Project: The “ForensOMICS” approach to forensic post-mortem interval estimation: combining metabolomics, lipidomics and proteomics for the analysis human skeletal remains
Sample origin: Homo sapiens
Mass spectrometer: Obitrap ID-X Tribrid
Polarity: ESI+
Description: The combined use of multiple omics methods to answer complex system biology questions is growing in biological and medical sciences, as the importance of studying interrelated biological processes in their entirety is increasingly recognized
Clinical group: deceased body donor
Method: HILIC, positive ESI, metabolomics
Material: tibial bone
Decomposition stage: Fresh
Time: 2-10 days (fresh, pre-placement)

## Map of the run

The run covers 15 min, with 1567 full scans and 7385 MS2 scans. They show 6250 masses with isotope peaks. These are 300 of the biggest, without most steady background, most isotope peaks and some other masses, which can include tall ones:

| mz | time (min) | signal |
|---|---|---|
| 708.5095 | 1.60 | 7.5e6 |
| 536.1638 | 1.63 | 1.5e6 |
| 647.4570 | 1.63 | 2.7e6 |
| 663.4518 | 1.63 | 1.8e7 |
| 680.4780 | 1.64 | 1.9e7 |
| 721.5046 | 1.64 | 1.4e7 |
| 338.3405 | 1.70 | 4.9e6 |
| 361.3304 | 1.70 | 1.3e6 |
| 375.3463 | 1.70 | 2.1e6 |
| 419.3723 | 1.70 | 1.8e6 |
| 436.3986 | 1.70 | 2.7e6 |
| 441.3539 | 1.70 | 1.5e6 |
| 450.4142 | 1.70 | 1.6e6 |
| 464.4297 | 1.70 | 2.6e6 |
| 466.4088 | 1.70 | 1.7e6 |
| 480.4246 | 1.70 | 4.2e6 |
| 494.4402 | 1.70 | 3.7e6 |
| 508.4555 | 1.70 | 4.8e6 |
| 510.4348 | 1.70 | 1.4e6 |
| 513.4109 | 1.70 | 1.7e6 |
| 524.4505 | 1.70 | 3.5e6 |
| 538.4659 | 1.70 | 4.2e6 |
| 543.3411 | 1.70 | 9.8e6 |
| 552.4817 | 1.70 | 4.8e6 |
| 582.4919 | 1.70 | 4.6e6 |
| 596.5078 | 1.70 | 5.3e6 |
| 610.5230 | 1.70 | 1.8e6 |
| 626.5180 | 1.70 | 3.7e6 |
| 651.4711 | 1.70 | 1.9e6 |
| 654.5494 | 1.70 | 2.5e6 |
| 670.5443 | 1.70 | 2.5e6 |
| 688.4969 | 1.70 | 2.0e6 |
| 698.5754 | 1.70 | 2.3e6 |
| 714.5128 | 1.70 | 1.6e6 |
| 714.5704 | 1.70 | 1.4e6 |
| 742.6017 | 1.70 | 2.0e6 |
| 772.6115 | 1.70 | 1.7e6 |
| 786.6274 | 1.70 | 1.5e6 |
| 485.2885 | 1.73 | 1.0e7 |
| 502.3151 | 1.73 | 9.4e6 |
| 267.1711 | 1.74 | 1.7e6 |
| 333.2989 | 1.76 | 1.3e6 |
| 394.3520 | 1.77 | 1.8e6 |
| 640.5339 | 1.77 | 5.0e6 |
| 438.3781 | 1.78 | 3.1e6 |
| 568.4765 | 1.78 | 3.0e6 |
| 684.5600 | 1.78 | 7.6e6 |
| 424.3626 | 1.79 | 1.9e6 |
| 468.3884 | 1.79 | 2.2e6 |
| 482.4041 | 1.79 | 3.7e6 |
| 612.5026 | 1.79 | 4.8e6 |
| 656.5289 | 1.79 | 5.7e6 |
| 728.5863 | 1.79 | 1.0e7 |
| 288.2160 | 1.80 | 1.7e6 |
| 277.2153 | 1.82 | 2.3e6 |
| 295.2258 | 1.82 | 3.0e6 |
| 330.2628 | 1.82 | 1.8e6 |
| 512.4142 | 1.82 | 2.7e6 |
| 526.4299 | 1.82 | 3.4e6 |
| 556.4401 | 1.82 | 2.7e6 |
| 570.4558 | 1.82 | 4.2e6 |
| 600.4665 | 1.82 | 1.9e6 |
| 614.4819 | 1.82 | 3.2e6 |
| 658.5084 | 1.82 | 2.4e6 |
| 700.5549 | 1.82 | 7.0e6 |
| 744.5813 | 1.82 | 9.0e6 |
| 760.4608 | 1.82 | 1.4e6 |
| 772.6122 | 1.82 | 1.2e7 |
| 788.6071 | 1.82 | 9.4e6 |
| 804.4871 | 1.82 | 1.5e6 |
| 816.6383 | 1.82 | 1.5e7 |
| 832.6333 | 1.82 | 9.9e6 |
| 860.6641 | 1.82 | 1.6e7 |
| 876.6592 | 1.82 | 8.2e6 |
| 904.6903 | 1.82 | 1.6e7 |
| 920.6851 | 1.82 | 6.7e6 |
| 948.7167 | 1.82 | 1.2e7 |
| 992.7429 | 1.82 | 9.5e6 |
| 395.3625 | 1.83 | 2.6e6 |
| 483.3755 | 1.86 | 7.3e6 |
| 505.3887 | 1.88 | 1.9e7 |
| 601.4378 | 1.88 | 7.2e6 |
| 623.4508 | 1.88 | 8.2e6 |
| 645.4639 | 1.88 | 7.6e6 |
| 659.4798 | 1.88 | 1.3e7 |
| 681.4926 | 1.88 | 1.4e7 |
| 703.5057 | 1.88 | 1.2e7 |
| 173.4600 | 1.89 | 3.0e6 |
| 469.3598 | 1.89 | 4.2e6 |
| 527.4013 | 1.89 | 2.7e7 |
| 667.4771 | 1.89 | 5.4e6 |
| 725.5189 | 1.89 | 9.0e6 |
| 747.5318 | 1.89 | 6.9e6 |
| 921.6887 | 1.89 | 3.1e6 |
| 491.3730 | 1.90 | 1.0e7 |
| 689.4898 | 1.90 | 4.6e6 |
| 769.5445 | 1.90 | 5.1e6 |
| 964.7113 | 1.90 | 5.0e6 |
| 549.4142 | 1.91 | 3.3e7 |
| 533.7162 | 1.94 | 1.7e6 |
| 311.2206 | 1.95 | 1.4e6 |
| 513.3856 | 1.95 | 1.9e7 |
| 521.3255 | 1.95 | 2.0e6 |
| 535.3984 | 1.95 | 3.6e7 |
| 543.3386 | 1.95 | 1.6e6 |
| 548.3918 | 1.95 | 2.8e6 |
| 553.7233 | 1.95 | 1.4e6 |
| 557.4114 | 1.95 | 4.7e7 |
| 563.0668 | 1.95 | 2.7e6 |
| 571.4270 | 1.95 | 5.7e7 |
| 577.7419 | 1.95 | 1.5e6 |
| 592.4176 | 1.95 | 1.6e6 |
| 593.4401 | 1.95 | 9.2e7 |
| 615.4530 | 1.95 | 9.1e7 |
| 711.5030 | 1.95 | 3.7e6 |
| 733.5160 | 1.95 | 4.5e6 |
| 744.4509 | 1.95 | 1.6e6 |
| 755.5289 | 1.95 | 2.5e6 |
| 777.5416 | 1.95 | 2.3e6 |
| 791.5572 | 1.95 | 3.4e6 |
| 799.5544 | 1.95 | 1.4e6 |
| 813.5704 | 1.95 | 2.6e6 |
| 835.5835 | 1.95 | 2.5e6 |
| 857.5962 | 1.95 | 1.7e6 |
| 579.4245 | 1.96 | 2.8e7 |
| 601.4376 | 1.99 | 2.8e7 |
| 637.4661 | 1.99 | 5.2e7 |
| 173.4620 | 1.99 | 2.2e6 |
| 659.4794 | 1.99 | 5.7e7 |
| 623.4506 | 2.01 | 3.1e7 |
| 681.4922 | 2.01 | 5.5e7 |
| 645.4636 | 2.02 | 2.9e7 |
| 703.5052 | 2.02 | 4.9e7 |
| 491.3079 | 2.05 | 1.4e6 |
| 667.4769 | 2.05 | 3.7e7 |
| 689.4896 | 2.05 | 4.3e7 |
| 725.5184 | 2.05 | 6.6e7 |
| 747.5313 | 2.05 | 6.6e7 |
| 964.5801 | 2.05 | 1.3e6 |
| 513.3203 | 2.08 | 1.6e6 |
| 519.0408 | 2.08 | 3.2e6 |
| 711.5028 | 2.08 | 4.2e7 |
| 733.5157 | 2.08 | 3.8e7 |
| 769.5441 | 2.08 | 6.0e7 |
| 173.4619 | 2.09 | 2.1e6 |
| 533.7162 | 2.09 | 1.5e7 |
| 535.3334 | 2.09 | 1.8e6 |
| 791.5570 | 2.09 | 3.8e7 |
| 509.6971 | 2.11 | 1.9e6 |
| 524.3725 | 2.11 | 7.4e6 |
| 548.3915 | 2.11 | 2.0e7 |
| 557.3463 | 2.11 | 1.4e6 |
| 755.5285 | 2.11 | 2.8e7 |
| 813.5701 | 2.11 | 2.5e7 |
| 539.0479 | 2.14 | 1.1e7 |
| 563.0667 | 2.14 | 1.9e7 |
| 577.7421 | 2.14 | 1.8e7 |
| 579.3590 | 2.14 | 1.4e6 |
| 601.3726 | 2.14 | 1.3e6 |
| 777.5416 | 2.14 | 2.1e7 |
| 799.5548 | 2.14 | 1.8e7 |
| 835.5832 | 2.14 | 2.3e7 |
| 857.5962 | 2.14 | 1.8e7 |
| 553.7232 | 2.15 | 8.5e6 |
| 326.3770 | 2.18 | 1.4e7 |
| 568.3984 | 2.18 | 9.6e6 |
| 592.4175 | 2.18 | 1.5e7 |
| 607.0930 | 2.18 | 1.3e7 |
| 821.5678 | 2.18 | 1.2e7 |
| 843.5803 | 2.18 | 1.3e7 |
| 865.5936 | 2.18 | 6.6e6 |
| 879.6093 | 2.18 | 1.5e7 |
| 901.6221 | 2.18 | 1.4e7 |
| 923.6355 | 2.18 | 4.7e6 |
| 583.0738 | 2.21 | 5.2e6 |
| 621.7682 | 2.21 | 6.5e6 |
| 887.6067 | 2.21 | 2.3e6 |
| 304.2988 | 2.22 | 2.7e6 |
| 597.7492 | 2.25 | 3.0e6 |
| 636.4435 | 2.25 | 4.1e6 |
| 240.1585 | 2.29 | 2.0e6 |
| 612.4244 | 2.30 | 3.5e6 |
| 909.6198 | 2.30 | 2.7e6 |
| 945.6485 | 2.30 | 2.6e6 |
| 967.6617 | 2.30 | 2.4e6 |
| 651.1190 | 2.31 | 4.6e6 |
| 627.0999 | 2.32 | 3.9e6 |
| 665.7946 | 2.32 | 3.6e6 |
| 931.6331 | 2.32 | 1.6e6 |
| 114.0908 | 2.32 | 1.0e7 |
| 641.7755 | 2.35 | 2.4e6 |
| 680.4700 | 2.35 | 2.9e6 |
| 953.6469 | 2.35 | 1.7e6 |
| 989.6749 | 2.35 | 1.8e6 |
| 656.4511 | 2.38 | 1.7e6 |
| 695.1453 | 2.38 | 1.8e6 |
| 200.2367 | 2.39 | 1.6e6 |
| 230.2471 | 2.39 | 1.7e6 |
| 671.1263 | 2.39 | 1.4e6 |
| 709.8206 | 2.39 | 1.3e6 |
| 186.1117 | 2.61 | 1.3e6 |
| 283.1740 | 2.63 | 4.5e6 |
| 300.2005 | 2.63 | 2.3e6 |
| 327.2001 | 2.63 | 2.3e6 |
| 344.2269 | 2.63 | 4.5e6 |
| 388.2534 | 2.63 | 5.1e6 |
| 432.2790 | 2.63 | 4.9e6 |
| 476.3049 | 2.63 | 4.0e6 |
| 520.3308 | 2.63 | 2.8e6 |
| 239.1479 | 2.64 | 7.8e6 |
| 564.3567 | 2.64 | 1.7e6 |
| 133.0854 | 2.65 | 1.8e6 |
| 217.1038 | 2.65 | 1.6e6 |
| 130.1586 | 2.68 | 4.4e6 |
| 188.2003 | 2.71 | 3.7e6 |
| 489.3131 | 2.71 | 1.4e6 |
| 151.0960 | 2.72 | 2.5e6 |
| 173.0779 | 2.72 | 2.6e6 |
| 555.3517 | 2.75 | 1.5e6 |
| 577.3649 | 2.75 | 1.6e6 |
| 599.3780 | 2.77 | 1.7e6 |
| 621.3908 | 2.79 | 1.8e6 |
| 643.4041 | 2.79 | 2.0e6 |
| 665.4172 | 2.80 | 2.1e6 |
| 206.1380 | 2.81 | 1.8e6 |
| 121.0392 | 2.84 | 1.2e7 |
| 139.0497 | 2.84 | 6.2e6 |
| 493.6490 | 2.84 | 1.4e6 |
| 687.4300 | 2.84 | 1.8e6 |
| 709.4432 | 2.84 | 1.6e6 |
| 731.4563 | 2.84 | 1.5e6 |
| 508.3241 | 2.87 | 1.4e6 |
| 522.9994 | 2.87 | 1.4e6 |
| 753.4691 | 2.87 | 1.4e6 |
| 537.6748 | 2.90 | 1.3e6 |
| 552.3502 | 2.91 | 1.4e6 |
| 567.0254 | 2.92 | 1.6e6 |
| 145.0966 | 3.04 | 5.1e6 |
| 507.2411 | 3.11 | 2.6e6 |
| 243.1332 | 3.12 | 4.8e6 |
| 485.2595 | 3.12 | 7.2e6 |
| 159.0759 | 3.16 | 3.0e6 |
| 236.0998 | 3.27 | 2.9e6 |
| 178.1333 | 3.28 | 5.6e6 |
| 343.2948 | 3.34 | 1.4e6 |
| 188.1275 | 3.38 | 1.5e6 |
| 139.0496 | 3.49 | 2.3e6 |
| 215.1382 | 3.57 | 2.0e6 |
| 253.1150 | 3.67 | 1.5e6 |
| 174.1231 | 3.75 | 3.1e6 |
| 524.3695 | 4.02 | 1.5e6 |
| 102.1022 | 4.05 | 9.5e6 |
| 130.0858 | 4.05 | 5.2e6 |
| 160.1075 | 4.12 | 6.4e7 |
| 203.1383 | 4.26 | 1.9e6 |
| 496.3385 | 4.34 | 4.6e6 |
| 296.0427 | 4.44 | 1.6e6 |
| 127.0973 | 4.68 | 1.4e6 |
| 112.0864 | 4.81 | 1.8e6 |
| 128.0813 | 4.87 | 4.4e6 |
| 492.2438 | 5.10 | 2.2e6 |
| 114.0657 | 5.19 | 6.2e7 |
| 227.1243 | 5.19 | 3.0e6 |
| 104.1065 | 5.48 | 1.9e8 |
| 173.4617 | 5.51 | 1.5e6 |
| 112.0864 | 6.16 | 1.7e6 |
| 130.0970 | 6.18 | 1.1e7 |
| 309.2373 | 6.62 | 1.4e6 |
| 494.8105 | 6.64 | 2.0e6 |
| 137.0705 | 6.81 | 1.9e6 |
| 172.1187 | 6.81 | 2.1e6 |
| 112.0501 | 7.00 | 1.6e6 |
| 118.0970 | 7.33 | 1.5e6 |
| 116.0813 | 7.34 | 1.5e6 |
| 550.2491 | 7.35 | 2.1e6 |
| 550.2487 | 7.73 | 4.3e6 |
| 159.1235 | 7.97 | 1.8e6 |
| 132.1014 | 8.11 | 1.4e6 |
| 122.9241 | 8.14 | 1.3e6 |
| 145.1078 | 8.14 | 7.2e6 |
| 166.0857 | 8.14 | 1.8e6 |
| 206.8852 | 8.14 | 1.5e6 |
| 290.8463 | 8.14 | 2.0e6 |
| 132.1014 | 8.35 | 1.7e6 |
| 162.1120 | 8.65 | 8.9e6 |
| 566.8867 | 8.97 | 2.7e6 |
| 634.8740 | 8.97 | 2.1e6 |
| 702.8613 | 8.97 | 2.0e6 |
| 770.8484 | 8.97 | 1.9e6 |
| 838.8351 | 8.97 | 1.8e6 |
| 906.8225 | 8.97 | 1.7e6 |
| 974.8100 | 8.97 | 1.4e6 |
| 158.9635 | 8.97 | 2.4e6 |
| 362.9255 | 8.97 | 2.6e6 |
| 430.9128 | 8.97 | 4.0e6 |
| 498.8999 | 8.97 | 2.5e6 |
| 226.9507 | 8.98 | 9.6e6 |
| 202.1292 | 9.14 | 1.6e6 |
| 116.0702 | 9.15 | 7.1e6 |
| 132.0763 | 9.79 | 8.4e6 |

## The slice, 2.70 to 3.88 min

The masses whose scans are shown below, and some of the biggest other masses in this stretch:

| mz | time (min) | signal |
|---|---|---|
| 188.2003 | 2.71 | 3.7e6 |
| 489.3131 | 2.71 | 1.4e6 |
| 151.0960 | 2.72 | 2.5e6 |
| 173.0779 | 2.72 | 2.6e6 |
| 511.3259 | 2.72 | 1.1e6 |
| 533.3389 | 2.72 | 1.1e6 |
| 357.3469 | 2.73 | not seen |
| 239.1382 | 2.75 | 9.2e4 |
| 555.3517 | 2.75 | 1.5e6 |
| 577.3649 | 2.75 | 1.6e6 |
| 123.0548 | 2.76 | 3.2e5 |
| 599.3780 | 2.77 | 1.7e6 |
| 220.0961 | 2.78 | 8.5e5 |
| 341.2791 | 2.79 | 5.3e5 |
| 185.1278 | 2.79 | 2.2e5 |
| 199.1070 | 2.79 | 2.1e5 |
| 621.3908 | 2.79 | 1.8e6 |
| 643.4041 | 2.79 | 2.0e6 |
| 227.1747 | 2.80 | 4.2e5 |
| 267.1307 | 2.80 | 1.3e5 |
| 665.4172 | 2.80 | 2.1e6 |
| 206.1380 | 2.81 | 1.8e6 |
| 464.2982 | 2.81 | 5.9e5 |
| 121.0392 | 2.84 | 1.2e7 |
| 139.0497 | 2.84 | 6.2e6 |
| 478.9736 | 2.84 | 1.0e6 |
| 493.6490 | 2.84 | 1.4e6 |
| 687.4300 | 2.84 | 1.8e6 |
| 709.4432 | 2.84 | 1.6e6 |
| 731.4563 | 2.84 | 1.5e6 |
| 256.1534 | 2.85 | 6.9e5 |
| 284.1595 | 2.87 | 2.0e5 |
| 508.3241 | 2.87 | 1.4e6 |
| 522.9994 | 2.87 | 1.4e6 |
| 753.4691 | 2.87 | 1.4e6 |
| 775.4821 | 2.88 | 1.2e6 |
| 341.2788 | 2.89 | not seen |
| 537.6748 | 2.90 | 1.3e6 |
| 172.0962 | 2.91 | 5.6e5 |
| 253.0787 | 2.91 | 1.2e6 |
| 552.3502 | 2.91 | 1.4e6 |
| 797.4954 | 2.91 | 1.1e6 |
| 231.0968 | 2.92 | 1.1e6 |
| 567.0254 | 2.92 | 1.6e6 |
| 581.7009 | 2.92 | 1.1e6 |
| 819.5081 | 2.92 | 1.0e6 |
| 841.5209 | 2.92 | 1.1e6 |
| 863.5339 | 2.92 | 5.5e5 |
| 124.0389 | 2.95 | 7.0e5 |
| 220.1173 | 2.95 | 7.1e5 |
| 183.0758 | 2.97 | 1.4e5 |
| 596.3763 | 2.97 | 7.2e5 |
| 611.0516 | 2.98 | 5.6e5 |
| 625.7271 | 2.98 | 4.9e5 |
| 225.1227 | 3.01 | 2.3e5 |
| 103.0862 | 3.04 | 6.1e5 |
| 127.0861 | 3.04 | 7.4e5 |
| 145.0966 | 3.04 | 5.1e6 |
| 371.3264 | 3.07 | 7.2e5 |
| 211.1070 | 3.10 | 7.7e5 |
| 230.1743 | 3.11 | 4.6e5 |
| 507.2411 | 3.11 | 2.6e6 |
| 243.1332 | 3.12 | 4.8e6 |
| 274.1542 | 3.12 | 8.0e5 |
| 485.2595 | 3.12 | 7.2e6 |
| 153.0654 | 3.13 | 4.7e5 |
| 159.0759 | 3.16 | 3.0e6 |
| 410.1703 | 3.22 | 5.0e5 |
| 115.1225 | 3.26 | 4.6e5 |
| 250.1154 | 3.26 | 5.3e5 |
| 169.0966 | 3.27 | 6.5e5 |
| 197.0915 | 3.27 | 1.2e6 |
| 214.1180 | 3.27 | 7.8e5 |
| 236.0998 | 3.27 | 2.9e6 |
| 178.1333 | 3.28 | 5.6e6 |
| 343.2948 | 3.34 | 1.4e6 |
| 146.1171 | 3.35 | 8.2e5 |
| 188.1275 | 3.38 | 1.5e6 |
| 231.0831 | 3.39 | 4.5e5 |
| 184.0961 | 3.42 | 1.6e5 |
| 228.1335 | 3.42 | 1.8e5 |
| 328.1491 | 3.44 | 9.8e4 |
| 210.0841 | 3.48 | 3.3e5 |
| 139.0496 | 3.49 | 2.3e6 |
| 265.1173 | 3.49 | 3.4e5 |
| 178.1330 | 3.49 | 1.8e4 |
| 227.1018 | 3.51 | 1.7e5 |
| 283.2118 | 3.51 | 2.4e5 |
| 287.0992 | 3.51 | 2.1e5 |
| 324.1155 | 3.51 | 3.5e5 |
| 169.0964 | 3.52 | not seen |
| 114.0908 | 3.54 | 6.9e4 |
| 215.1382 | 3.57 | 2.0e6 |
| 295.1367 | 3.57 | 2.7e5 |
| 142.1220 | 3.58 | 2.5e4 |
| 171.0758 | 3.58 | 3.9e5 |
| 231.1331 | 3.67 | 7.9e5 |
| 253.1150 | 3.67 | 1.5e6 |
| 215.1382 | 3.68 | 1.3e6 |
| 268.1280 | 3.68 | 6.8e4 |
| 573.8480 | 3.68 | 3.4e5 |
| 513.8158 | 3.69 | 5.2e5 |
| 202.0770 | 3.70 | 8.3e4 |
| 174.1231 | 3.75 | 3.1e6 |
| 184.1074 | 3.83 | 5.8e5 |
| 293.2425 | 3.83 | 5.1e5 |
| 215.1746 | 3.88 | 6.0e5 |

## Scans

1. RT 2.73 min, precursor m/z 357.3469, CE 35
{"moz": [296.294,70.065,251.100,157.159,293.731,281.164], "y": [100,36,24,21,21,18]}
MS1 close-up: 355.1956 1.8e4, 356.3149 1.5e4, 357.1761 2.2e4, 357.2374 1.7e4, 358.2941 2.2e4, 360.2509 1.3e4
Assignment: Tentative composition C21H45N2O2+. A better scan would help confirm this. Confidence 0.69.
Structure candidates for C21H44N2O2 [M+H]+, most likely first:
13% 3-(hexadecanoylamino)-N,N-dimethylpropan-1-amine oxide, CCCCCCCCCCCCCCCC(=O)NCCC[N+](C)(C)[O-]
87% none of these

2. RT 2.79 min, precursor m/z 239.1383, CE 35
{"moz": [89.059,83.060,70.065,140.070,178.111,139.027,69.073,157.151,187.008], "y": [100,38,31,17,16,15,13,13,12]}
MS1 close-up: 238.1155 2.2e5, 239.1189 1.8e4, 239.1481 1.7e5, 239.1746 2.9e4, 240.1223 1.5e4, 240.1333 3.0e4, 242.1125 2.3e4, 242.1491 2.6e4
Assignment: Peaks explained: 83.060 C4H7N2+, 70.065 C4H8N+. Tentative composition C12H19N2O3+. Confidence 0.83. The spectrum may be mixed.

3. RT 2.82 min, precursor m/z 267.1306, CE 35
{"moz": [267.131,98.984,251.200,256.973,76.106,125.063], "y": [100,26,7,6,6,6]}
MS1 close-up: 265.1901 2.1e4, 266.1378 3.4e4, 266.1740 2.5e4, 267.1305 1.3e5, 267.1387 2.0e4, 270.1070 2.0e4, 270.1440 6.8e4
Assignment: Tentative composition C11H20N2NaO4+. A better scan would help confirm this. Confidence 0.87.

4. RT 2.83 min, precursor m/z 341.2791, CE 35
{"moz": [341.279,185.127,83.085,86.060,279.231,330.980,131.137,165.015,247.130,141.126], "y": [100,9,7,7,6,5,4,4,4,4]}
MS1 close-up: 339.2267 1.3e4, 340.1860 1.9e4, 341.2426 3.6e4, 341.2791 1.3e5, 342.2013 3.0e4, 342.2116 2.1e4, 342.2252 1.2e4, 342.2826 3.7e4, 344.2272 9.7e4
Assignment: Assigned product ions: 279.231 C18H31O2+, 185.127 C9H17N2O2+, 141.126 C9H17O+, 86.060 C4H8NO+, 83.085 C6H11+. Tentative composition C19H37N2O3+. Confidence 0.51.

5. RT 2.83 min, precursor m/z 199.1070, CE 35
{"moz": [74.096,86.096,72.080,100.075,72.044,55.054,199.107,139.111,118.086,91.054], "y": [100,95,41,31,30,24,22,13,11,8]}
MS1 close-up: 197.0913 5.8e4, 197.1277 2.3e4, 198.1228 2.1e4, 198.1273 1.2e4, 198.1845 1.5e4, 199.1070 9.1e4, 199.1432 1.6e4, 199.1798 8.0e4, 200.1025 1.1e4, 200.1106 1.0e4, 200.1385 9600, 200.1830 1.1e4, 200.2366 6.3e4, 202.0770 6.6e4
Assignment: Fragment formulas: 100.075 C5H10NO+, 86.096 C5H12N+, 74.096 C4H12N+, 72.080 C4H10N+, 72.044 C3H6NO+, 55.054 C4H7+. Ion C9H15N2O3+, likely [M+H]+ of C9H14N2O3; structure open. Confidence 0.74. The spectrum may be mixed.

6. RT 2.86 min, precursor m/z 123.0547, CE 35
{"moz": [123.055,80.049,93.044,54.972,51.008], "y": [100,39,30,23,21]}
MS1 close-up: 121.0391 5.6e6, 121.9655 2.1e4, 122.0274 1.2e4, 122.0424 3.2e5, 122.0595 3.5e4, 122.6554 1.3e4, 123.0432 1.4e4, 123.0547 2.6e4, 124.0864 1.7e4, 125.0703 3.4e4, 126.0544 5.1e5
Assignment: Losses from the precursor: CH2O to 93.044, HNCO to 80.049. Ion C6H7N2O+, likely [M+H]+ of C6H6N2O; structure open. Confidence 0.88. The spectrum may be mixed.
Structure candidates for C6H6N2O [M+H]+, most likely first:
48% Nicotinamide, NC(=O)c1cccnc1
14% Isonicotinamide, NC(=O)c1ccncc1
6% 5H-imidazo[1,2-c][1,3]oxazine, C1=Cc2nccn2CO1
32% none of these

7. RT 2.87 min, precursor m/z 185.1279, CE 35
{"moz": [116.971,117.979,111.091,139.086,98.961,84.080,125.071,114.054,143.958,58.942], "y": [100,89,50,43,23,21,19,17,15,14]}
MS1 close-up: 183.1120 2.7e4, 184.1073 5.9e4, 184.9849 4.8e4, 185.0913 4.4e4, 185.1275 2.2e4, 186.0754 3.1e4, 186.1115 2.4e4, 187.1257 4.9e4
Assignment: Elutes with scan 4, which has this ion among its fragments, so it may be a piece formed before the scan. Without that clue: Losses from the precursor: C2H6O to 139.086. Tentative composition C9H17N2O2+. A better scan would help confirm this. Some main peaks are unassigned, so the spectrum may be mixed. The spectrum may be mixed.

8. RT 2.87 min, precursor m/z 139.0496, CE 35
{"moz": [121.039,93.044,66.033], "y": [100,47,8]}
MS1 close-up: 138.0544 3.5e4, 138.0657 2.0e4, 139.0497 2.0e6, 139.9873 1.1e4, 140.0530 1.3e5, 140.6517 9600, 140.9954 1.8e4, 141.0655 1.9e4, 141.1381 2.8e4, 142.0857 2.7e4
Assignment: Losses from the precursor: H2O to 121.039, CH2O2 to 93.044. Fragments: 121.039 C6H5N2O+, 93.044 C5H5N2+, 66.033 C4H4N+. [M+H]+ of C6H6N2O2; probably Urocanic acid, O=C(O)C=Cc1cnc[nH]1 or a near isomer. Confidence 0.74. Likely class: Azoles.
Structure candidates for C6H6N2O2 [M+H]+, most likely first:
39% Urocanic acid, O=C(O)C=Cc1cnc[nH]1
61% none of these

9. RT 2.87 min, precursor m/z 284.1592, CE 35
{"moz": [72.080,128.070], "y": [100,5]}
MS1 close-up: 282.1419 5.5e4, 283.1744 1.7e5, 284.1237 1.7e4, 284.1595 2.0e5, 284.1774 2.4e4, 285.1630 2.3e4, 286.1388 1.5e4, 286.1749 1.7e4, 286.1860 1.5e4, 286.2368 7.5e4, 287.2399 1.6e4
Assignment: Assigned ions: 128.070 C6H10NO2+, 72.080 C4H10N+. Tentative composition C13H22N3O4+. Confidence 0.79.

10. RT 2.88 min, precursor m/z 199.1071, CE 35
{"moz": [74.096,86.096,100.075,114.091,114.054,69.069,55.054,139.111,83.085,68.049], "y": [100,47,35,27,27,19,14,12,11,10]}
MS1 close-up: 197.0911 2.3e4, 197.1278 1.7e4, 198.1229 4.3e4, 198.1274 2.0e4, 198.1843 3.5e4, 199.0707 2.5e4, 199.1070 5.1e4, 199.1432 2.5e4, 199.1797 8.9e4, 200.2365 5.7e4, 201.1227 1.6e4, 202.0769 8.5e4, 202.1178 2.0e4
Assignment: Assigned product ions: 100.075 C5H10NO+, 86.096 C5H12N+, 74.096 C4H12N+. Ion C9H15N2O3+, likely [M+H]+ of C9H14N2O3; structure open. Confidence 0.84. Likely class: Carboxylic acids and derivatives. The spectrum may be mixed.

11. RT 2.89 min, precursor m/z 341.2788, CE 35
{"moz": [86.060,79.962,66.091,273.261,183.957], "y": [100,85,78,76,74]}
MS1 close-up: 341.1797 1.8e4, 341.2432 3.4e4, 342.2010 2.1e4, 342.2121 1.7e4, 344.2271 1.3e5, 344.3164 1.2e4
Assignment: Ion C19H37N2O3+, likely [M+H]+ of C19H36N2O3; structure open.

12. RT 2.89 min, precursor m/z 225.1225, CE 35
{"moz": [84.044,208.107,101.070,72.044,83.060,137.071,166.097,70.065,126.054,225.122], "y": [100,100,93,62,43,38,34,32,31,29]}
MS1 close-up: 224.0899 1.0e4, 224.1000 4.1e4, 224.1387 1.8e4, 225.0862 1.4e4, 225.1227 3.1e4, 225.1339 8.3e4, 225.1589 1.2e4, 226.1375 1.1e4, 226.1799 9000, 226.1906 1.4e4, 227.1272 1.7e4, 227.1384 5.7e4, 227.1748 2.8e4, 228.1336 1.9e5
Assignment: Assigned product ions: 101.070 C4H9N2O+, 84.044 C4H6NO+, 83.060 C4H7N2+, 72.044 C3H6NO+. Tentative composition C11H17N2O3+. Confidence 0.64. The spectrum may be mixed.

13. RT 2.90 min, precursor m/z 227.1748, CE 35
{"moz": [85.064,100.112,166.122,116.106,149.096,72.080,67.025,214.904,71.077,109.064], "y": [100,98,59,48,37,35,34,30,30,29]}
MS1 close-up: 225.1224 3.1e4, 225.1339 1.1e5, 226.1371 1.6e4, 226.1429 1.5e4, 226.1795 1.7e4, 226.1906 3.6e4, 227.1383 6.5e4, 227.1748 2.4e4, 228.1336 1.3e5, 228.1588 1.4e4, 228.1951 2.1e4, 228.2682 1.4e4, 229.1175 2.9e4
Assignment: Peaks explained: 100.112 C6H14N+, 85.064 C5H9O+. Tentative composition C12H23N2O2+. Confidence 0.74. The spectrum may be mixed.

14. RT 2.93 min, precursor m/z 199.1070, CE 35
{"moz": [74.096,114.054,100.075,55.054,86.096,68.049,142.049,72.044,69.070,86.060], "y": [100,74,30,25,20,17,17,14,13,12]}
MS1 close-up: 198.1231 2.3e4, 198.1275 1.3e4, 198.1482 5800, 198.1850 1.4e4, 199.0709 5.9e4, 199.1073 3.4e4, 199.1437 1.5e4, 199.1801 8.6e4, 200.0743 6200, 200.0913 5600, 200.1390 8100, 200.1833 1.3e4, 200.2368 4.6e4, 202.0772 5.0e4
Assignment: Ion C9H15N2O3+, likely [M+H]+ of C9H14N2O3; structure open. Confidence 0.85. Likely class: Carboxylic acids and derivatives. The spectrum may be mixed.

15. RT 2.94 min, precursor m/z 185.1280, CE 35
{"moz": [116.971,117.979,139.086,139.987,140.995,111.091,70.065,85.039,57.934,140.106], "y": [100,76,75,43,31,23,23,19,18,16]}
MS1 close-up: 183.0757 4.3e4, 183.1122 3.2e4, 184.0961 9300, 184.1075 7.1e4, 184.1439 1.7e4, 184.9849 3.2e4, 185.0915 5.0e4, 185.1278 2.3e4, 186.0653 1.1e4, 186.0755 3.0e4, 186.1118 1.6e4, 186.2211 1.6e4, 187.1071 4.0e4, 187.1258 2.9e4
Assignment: Comes out with scan 4, which has this ion among its fragments, so it may be a piece broken off in the ion source. Going by this scan only: Losses from the precursor: C2H6O to 139.086. Fragment formulas: 139.086 C7H11N2O+, 111.091 C6H11N2+. Tentative composition C9H17N2O2+. Some main peaks are unassigned, so the spectrum may be mixed. The spectrum may be mixed.

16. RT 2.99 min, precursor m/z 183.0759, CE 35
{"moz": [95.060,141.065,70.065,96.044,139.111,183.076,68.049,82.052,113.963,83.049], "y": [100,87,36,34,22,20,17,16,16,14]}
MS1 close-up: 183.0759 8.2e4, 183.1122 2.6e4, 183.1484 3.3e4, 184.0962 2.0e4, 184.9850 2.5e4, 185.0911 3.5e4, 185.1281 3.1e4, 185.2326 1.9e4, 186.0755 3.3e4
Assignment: Losses from the precursor: C2H2O to 141.065. Fragments: 141.065 C6H9N2O2+, 96.044 C5H6NO+, 95.060 C5H7N2+, 70.065 C4H8N+. Ion C8H11N2O3+, likely [M+H]+ of C8H10N2O3; structure open. Confidence 0.72. Likely class: Carboxylic acids and derivatives.

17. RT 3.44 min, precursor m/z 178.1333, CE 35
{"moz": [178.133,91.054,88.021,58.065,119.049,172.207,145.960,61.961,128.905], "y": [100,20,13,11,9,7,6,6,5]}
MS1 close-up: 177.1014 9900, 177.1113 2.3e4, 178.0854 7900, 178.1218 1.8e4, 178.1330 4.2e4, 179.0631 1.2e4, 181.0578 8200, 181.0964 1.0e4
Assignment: Fragment formulas: 91.054 C7H7+, 58.065 C3H8N+. Tentatively Bethanidine, CN=C(NC)NCc1ccccc1 or a related isomer (C10H15N3, [M+H]+).

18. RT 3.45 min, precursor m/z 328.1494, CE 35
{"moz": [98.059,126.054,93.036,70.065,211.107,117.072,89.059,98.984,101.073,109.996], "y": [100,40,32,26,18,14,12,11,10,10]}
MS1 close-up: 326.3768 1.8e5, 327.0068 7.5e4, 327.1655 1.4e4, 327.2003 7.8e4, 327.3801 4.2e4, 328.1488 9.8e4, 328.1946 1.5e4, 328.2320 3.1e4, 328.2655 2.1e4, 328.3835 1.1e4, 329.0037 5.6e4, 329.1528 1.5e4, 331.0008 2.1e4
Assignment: No formula scored well. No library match.

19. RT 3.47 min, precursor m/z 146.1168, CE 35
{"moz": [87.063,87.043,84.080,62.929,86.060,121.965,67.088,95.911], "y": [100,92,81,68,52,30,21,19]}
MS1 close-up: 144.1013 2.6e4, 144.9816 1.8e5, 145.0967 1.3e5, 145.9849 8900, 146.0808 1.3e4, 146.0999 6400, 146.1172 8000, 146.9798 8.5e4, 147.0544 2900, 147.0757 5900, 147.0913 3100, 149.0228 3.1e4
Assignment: Losses from the precursor: C3H9N to 87.043. Peaks explained: 87.043 C4H7O2+, 86.060 C4H8NO+, 84.080 C5H10N+. Ion formula C7H16NO2+; adduct and structure open. The spectrum may be mixed.

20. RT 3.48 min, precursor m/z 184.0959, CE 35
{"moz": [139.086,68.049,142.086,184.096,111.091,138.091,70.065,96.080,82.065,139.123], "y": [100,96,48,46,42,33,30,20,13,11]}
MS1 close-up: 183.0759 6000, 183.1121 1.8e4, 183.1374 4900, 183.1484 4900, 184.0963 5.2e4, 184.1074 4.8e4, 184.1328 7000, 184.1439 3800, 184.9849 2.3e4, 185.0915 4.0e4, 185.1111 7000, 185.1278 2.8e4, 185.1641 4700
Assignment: Losses from the precursor: C2H2O to 142.086, CH2O2 to 138.091. Fragments: 142.086 C7H12NO2+, 138.091 C8H12NO+, 96.080 C6H10N+, 82.065 C5H8N+, 70.065 C4H8N+, 68.049 C4H6N+. Ion C9H14NO3+, likely [M+H]+ of C9H13NO3; structure open. Confidence 0.88. The spectrum may be mixed.

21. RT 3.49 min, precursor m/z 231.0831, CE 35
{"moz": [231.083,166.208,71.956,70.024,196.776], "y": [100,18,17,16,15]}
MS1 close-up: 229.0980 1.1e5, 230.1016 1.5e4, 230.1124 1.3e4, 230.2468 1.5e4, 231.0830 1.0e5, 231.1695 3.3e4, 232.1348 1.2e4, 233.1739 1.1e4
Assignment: Tentative composition C8H16NaO6+. This ion alone may not settle the call.

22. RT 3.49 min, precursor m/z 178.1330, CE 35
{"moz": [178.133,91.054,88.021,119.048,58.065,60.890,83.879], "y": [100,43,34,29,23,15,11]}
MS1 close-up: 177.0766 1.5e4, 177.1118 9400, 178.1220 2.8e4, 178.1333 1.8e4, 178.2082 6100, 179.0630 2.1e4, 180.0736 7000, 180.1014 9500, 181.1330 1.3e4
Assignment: Fragment formulas: 91.054 C7H7+, 58.065 C3H8N+. Tentatively Bethanidine, CN=C(NC)NCc1ccccc1 or a related isomer (C10H15N3, [M+H]+). The spectrum may be mixed.

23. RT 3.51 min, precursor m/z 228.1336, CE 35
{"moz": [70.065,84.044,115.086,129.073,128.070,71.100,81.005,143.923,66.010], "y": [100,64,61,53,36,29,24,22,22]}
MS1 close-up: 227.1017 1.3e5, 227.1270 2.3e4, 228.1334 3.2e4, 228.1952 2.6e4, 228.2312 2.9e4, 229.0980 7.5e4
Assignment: Assigned ions: 84.044 C4H6NO+, 70.065 C4H8N+. Tentative composition C10H18N3O3+. Confidence 0.75. The spectrum may be mixed.

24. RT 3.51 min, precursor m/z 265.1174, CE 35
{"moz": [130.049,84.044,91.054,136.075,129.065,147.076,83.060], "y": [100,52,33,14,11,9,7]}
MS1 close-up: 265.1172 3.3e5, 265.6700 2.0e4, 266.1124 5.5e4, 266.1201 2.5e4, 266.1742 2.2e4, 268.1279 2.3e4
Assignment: Fragment formulas: 130.049 C5H8NO3+, 84.044 C4H6NO+. [M+H]+ of Phenylacetylglutamine (C13H16N2O4); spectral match. N=C(O)CCC(N=C(O)Cc1ccccc1)C(=O)O A positional isomer or stereoisomer could give the same spectrum. Class: Organic acids and derivatives > Carboxylic acids and derivatives.

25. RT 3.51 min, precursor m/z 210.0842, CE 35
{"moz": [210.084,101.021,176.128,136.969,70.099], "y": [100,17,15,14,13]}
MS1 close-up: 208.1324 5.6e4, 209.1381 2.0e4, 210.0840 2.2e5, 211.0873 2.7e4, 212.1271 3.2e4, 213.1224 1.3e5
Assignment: Ion formula C7H13N3NaO3+; adduct and structure open. This ion alone may not settle the call.

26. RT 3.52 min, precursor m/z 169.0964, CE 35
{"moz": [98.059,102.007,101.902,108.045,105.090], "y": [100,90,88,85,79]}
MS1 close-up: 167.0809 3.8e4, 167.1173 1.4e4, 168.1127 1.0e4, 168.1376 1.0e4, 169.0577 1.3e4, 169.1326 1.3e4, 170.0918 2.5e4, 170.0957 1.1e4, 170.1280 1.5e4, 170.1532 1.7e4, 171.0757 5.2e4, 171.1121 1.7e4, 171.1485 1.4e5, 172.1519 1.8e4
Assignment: Fragment formulas: 108.045 C6H6NO+, 98.059 C5H8NO+. Ion C8H13N2O2+, likely [M+H]+ of C8H12N2O2; structure open.

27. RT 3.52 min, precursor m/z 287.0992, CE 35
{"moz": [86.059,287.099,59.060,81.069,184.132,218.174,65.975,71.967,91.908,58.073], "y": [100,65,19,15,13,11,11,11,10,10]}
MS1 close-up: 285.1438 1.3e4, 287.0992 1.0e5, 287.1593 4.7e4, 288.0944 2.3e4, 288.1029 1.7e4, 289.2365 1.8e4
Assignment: Comes out with scan 24, and together they fit one molecule, C13H16N2O4, as [M+H]+ there and [M+Na]+ here. So this ion is probably C13H16N2NaO4+.

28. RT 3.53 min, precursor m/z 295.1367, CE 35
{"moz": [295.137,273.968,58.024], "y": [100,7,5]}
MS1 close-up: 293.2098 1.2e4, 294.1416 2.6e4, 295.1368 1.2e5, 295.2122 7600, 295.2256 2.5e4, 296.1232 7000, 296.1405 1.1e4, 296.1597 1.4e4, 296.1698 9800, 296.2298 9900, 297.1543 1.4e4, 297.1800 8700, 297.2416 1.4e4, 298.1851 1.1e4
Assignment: Ion formula C11H20N4NaO4+; adduct and structure open. This ion alone may not settle the call.

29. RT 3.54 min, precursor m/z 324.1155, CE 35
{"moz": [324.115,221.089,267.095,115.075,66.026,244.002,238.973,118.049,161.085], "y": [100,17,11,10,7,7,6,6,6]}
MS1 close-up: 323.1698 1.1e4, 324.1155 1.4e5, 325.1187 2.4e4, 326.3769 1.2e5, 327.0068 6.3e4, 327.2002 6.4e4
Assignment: Assigned product ions: 267.095 C10H16N2NaO5+, 221.089 C9H14N2NaO3+. Tentatively Glypromate, NCC(=O)N1CCCC1C(=O)NC(CCC(=O)O)C(=O)O or a related isomer (C12H19N3O6, [M+Na]+). Confidence 0.53.

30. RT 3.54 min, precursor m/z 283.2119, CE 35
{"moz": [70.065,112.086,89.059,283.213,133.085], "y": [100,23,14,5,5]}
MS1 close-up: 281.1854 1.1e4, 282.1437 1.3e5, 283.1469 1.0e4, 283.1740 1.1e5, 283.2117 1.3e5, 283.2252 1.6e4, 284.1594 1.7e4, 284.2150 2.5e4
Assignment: Candidate ion formulas, none certain: C14H27N4O2+ 0.77. Assuming C14H27N4O2+: fragments: 112.086 C5H10N3+, 70.065 C4H8N+. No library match. The spectrum may be mixed.

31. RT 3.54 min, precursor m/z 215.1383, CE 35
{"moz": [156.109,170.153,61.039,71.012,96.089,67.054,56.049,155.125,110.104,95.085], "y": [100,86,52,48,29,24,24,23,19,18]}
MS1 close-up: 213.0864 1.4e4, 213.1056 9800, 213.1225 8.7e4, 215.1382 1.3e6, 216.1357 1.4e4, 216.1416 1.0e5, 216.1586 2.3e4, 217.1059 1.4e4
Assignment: Ion formula C10H19N2O3+; adduct and structure open. A better scan would help confirm this.

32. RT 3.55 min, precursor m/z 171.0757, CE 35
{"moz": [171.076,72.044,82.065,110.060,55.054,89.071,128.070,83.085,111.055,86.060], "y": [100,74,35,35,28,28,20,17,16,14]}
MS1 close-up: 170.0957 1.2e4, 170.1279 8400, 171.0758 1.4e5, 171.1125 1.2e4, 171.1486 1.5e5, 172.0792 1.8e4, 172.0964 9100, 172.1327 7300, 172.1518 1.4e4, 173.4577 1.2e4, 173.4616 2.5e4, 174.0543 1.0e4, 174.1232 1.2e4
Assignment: Fragments: 110.060 C6H8NO+, 82.065 C5H8N+, 72.044 C3H6NO+. Ion C7H11N2O3+, likely [M+H]+ of C7H10N2O3; structure open. Confidence 0.87. The spectrum may be mixed.
Structure candidates for C7H10N2O3 [M+H]+, most likely first:
49% CC1=C(C(=O)O)C(C)NC(=O)N1
4% 5-cyclopropyl-2-oxoimidazolidine-4-carboxylic acid, O=C1NC(C(=O)O)C(C2CC2)N1
47% none of these

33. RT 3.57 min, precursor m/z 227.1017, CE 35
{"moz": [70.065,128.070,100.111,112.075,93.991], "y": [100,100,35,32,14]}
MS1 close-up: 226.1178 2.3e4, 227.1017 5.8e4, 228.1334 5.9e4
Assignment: Fragments: 128.070 C6H10NO2+, 112.075 C6H10NO+, 93.991 C4NO2+, 70.065 C4H8N+. Ion C10H15N2O4+, likely [M+H]+ of C10H14N2O4; structure open. Confidence 0.71. Likely class: Carboxylic acids and derivatives.

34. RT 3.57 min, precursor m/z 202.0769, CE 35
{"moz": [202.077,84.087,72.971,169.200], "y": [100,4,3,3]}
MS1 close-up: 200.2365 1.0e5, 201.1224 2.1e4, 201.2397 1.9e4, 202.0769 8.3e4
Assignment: Reads as inorganic or metal-containing ion. A better scan would help confirm this. Confidence 0.78.

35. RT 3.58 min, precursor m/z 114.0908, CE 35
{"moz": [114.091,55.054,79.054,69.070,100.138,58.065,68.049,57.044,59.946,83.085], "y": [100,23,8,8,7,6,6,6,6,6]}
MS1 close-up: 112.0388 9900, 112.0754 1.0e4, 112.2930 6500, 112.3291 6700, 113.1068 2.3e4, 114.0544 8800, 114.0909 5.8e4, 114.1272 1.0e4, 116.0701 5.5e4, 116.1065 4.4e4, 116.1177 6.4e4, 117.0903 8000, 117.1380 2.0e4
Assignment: Losses from the precursor: H2O + NH3 to 79.054, CH3NO to 69.070, C2H6O to 68.049. Assigned product ions: 79.054 C6H7+, 69.070 C5H9+, 68.049 C4H6N+, 58.065 C3H8N+, 55.054 C4H7+. Tentatively Caprolactam, OC1=NCCCCC1 (C6H11NO, [M+H]+). Confidence 0.52.
Structure candidates for C6H11NO [M+H]+, most likely first:
52% Caprolactam, OC1=NCCCCC1
6% Cyclohexanone oxime, ON=C1CCCCC1
42% none of these

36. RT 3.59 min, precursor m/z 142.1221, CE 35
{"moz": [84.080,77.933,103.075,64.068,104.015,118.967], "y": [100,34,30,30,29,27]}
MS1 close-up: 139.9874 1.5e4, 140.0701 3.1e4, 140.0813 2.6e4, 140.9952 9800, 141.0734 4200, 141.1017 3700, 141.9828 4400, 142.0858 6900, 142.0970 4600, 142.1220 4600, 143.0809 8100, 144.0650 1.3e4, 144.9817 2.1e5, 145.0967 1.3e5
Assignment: Ion C8H16NO+, likely [M+H]+ of C8H15NO; structure open. Some main peaks are unassigned, so the spectrum may be mixed. The spectrum may be mixed.

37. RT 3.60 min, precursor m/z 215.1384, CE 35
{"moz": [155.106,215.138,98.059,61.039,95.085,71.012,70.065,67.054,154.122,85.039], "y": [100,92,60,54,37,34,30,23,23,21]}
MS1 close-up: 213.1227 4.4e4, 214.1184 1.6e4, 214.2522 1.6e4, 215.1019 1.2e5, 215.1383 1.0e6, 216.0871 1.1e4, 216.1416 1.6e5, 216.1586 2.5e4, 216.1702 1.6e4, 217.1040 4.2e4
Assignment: Peaks explained: 155.106 C9H15O2+, 98.059 C5H8NO+, 95.085 C7H11+. Tentatively Dethiobiotin, CC1NC(=O)NC1CCCCCC(=O)O (C10H18N2O3, [M+H]+). Confidence 0.57.
Structure candidates for C10H18N2O3 [M+H]+, most likely first:
57% Dethiobiotin, CC1NC(=O)NC1CCCCCC(=O)O
43% none of these

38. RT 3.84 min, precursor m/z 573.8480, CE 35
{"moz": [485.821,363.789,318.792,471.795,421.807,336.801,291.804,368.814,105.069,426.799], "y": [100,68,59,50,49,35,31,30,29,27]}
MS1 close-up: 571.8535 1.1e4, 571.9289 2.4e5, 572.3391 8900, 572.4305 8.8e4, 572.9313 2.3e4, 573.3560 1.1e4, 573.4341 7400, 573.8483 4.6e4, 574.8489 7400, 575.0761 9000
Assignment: Reads as inorganic or metal-containing ion. Confidence 0.80.

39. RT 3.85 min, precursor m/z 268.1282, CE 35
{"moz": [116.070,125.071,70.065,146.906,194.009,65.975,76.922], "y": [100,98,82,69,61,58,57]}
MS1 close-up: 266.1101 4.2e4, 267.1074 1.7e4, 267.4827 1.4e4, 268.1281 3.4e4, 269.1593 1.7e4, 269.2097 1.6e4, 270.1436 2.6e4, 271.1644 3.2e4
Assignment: Peaks explained: 125.071 C6H9N2O+, 116.070 C5H10NO2+. Tentative composition C12H18N3O4+. Confidence 0.54. Likely class: Carboxylic acids and derivatives.

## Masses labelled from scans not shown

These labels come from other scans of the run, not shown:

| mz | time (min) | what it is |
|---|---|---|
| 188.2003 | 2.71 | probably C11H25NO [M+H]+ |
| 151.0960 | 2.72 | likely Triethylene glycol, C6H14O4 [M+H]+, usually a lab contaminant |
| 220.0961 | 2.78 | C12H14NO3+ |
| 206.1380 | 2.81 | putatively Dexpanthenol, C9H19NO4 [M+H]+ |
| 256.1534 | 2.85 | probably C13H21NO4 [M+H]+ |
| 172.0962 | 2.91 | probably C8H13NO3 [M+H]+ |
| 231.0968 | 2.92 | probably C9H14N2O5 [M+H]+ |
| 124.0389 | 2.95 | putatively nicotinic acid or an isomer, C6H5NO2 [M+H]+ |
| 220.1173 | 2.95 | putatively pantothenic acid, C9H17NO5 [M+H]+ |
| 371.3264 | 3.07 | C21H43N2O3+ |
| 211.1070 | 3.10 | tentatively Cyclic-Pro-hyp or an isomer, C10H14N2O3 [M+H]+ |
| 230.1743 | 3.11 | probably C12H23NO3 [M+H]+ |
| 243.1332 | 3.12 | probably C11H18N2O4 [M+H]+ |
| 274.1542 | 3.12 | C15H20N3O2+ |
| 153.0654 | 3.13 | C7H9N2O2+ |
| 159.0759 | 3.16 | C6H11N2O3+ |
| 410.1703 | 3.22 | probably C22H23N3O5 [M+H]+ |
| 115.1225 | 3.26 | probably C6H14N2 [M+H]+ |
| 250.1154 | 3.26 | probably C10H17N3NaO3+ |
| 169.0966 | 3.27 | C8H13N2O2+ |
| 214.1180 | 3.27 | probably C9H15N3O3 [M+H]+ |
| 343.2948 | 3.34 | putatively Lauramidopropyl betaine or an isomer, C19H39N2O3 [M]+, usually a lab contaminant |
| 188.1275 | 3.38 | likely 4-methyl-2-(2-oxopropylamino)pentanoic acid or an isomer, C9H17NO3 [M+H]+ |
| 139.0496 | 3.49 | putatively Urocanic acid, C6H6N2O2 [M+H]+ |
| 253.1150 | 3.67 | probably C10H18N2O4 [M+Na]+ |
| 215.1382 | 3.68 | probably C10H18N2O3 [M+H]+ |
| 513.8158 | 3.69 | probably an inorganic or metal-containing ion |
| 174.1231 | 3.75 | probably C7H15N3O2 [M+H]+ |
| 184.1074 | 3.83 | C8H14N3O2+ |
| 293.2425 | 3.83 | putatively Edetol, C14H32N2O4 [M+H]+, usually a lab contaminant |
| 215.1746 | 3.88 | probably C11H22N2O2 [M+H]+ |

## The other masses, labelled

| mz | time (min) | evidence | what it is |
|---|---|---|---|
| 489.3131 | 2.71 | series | probably an ethoxylated polymer, in a series with steps of C2H4O |
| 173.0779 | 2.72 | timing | probably [M+Na]+ of the molecule that gives 151.0960 (likely Triethylene glycol), usually a lab contaminant |
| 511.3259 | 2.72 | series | probably an ethoxylated polymer, in a series with steps of C2H4O |
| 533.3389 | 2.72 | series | probably an ethoxylated polymer, in a series with steps of C2H4O |
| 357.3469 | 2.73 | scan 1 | tentatively C21H45N2O2+ (not in the survey scan, so doubtful) |
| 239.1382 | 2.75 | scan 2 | tentatively C12H19N2O3+ (the spectrum may be mixed) |
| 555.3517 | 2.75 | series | probably an ethoxylated polymer, in a series with steps of C2H4O |
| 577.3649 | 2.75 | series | probably an ethoxylated polymer, in a series with steps of C2H4O |
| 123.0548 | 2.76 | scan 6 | probably C6H6N2O [M+H]+ (the spectrum may be mixed) |
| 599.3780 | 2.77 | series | probably an ethoxylated polymer, in a series with steps of C2H4O |
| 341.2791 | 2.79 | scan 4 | tentatively C19H37N2O3+ |
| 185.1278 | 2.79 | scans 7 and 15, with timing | C9H17N2O2+, probably an in-source fragment of the molecule that gives 341.2791 (tentatively C19H37N2O3+) |
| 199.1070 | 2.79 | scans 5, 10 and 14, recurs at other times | probably C9H14N2O3 [M+H]+ (the spectrum may be mixed) (perhaps background, or a peak's tail) |
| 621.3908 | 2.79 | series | probably an ethoxylated polymer, in a series with steps of C2H4O |
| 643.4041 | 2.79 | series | probably an ethoxylated polymer, in a series with steps of C2H4O |
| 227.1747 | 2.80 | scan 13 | tentatively C12H23N2O2+ (the spectrum may be mixed) |
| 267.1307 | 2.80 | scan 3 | tentatively C11H20N2NaO4+ |
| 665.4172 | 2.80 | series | probably an ethoxylated polymer, in a series with steps of C2H4O |
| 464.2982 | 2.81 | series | probably an ethoxylated polymer, in a series with steps of C2H4O |
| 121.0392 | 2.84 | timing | probably [M+H-H2O]+ of the molecule that gives 139.0497 (likely Urocanic acid or an isomer) |
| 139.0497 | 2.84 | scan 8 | likely Urocanic acid or an isomer, C6H6N2O2 [M+H]+ |
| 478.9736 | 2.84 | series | probably an ethoxylated polymer, in a series with steps of C2H4O |
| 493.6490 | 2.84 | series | probably an ethoxylated polymer, in a series with steps of C2H4O |
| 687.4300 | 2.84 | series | probably an ethoxylated polymer, in a series with steps of C2H4O |
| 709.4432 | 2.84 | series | probably an ethoxylated polymer, in a series with steps of C2H4O |
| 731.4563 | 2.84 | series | probably an ethoxylated polymer, in a series with steps of C2H4O |
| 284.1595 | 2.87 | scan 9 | tentatively C13H22N3O4+ |
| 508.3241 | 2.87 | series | probably an ethoxylated polymer, in a series with steps of C2H4O |
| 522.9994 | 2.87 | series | probably an ethoxylated polymer, in a series with steps of C2H4O |
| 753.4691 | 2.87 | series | probably an ethoxylated polymer, in a series with steps of C2H4O |
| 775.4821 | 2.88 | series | probably an ethoxylated polymer, in a series with steps of C2H4O |
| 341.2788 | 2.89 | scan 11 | probably C19H36N2O3 [M+H]+ (not in the survey scan, so doubtful) |
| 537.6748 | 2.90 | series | probably an ethoxylated polymer, in a series with steps of C2H4O |
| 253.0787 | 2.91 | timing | probably [M+Na]+ of the molecule that gives 231.0968 (C9H14N2O5) |
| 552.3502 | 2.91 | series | probably an ethoxylated polymer, in a series with steps of C2H4O |
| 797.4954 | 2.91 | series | probably an ethoxylated polymer, in a series with steps of C2H4O |
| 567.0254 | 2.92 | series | probably an ethoxylated polymer, in a series with steps of C2H4O |
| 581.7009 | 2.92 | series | probably an ethoxylated polymer, in a series with steps of C2H4O |
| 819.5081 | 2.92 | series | probably an ethoxylated polymer, in a series with steps of C2H4O |
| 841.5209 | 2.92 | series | probably an ethoxylated polymer, in a series with steps of C2H4O |
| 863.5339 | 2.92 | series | probably an ethoxylated polymer, in a series with steps of C2H4O |
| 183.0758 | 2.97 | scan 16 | probably C8H10N2O3 [M+H]+ |
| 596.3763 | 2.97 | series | probably an ethoxylated polymer, in a series with steps of C2H4O |
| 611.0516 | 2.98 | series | probably an ethoxylated polymer, in a series with steps of C2H4O |
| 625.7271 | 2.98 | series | probably an ethoxylated polymer, in a series with steps of C2H4O |
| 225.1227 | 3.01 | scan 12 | tentatively C11H17N2O3+ (the spectrum may be mixed) |
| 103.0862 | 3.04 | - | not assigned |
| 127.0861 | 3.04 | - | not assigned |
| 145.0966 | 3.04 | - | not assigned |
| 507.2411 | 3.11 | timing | probably [2M+Na]+ of the molecule that gives 243.1332 (C11H18N2O4) |
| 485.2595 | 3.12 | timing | probably [2M+H]+ of the molecule that gives 243.1332 (C11H18N2O4) |
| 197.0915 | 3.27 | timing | probably [M+H-NH3]+ of the molecule that gives 214.1180 (C9H15N3O3) |
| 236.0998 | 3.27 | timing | probably [M+Na]+ of the molecule that gives 214.1180 (C9H15N3O3) |
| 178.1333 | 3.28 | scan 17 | tentatively Bethanidine or an isomer, C10H15N3 [M+H]+ |
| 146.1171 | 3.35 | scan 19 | probably C7H16NO2+ (the spectrum may be mixed) |
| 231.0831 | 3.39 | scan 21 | tentatively C8H16NaO6+ |
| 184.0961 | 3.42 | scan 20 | probably C9H13NO3 [M+H]+ (the spectrum may be mixed) |
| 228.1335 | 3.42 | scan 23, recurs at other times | tentatively C10H18N3O3+ (the spectrum may be mixed) (perhaps background, or a peak's tail) |
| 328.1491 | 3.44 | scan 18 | not assigned |
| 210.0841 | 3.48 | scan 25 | probably C7H13N3NaO3+ |
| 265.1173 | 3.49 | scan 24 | putatively Phenylacetylglutamine, C13H16N2O4 [M+H]+ |
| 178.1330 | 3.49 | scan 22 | tentatively Bethanidine or an isomer, C10H15N3 [M+H]+ (the spectrum may be mixed) |
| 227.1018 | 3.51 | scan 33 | probably C10H14N2O4 [M+H]+ |
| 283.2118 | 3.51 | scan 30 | not assigned |
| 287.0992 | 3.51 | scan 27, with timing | probably [M+Na]+ of the molecule that gives 265.1173 (putatively Phenylacetylglutamine) |
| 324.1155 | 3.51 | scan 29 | tentatively Glypromate or an isomer, C12H19N3O6 [M+Na]+ |
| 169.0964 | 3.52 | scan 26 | probably C8H12N2O2 [M+H]+ (not in the survey scan, so doubtful) |
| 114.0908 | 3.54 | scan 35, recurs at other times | tentatively Caprolactam, C6H11NO [M+H]+, usually a lab contaminant (perhaps background, or a peak's tail) |
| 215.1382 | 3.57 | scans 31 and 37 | tentatively Dethiobiotin, C10H18N2O3 [M+H]+ |
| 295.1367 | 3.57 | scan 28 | probably C11H20N4NaO4+ |
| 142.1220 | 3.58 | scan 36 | probably C8H15NO [M+H]+ (the spectrum may be mixed) |
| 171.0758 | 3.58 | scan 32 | probably C7H10N2O3 [M+H]+ (the spectrum may be mixed) |
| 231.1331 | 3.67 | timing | probably [M+H]+ of the molecule that gives 253.1150 (C10H18N2O4) |
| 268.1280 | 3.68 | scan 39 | tentatively C12H18N3O4+ |
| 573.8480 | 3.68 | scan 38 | probably an inorganic or metal-containing ion |
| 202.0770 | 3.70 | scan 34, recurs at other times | probably an inorganic or metal-containing ion (perhaps background, or a peak's tail) |

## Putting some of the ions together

- At 2.72 min, 2 masses probably come from one molecule, likely Triethylene glycol (C6H14O4), usually a lab contaminant: 151.0960 [M+H]+ and 173.0779 [M+Na]+.
- At 2.84 min, 2 masses probably come from one molecule, likely Urocanic acid or an isomer (C6H6N2O2): 139.0497 [M+H]+ and 121.0392 [M+H-H2O]+.
- At 2.92 min, 2 masses probably come from one molecule, C9H14N2O5: 231.0968 [M+H]+ and 253.0787 [M+Na]+.
- At 3.12 min, 3 masses probably come from one molecule, C11H18N2O4: 243.1332 [M+H]+, 485.2595 [2M+H]+ and 507.2411 [2M+Na]+.
- At 3.27 min, 3 masses probably come from one molecule, C9H15N3O3: 214.1180 [M+H]+, 236.0998 [M+Na]+ and 197.0915 [M+H-NH3]+.
- At 3.49 min, 2 masses probably come from one molecule, putatively Phenylacetylglutamine (C13H16N2O4): 265.1173 [M+H]+ and 287.0992 [M+Na]+.
- At 3.67 min, 2 masses probably come from one molecule, C10H18N2O4: 253.1150 [M+Na]+ and 231.1331 [M+H]+.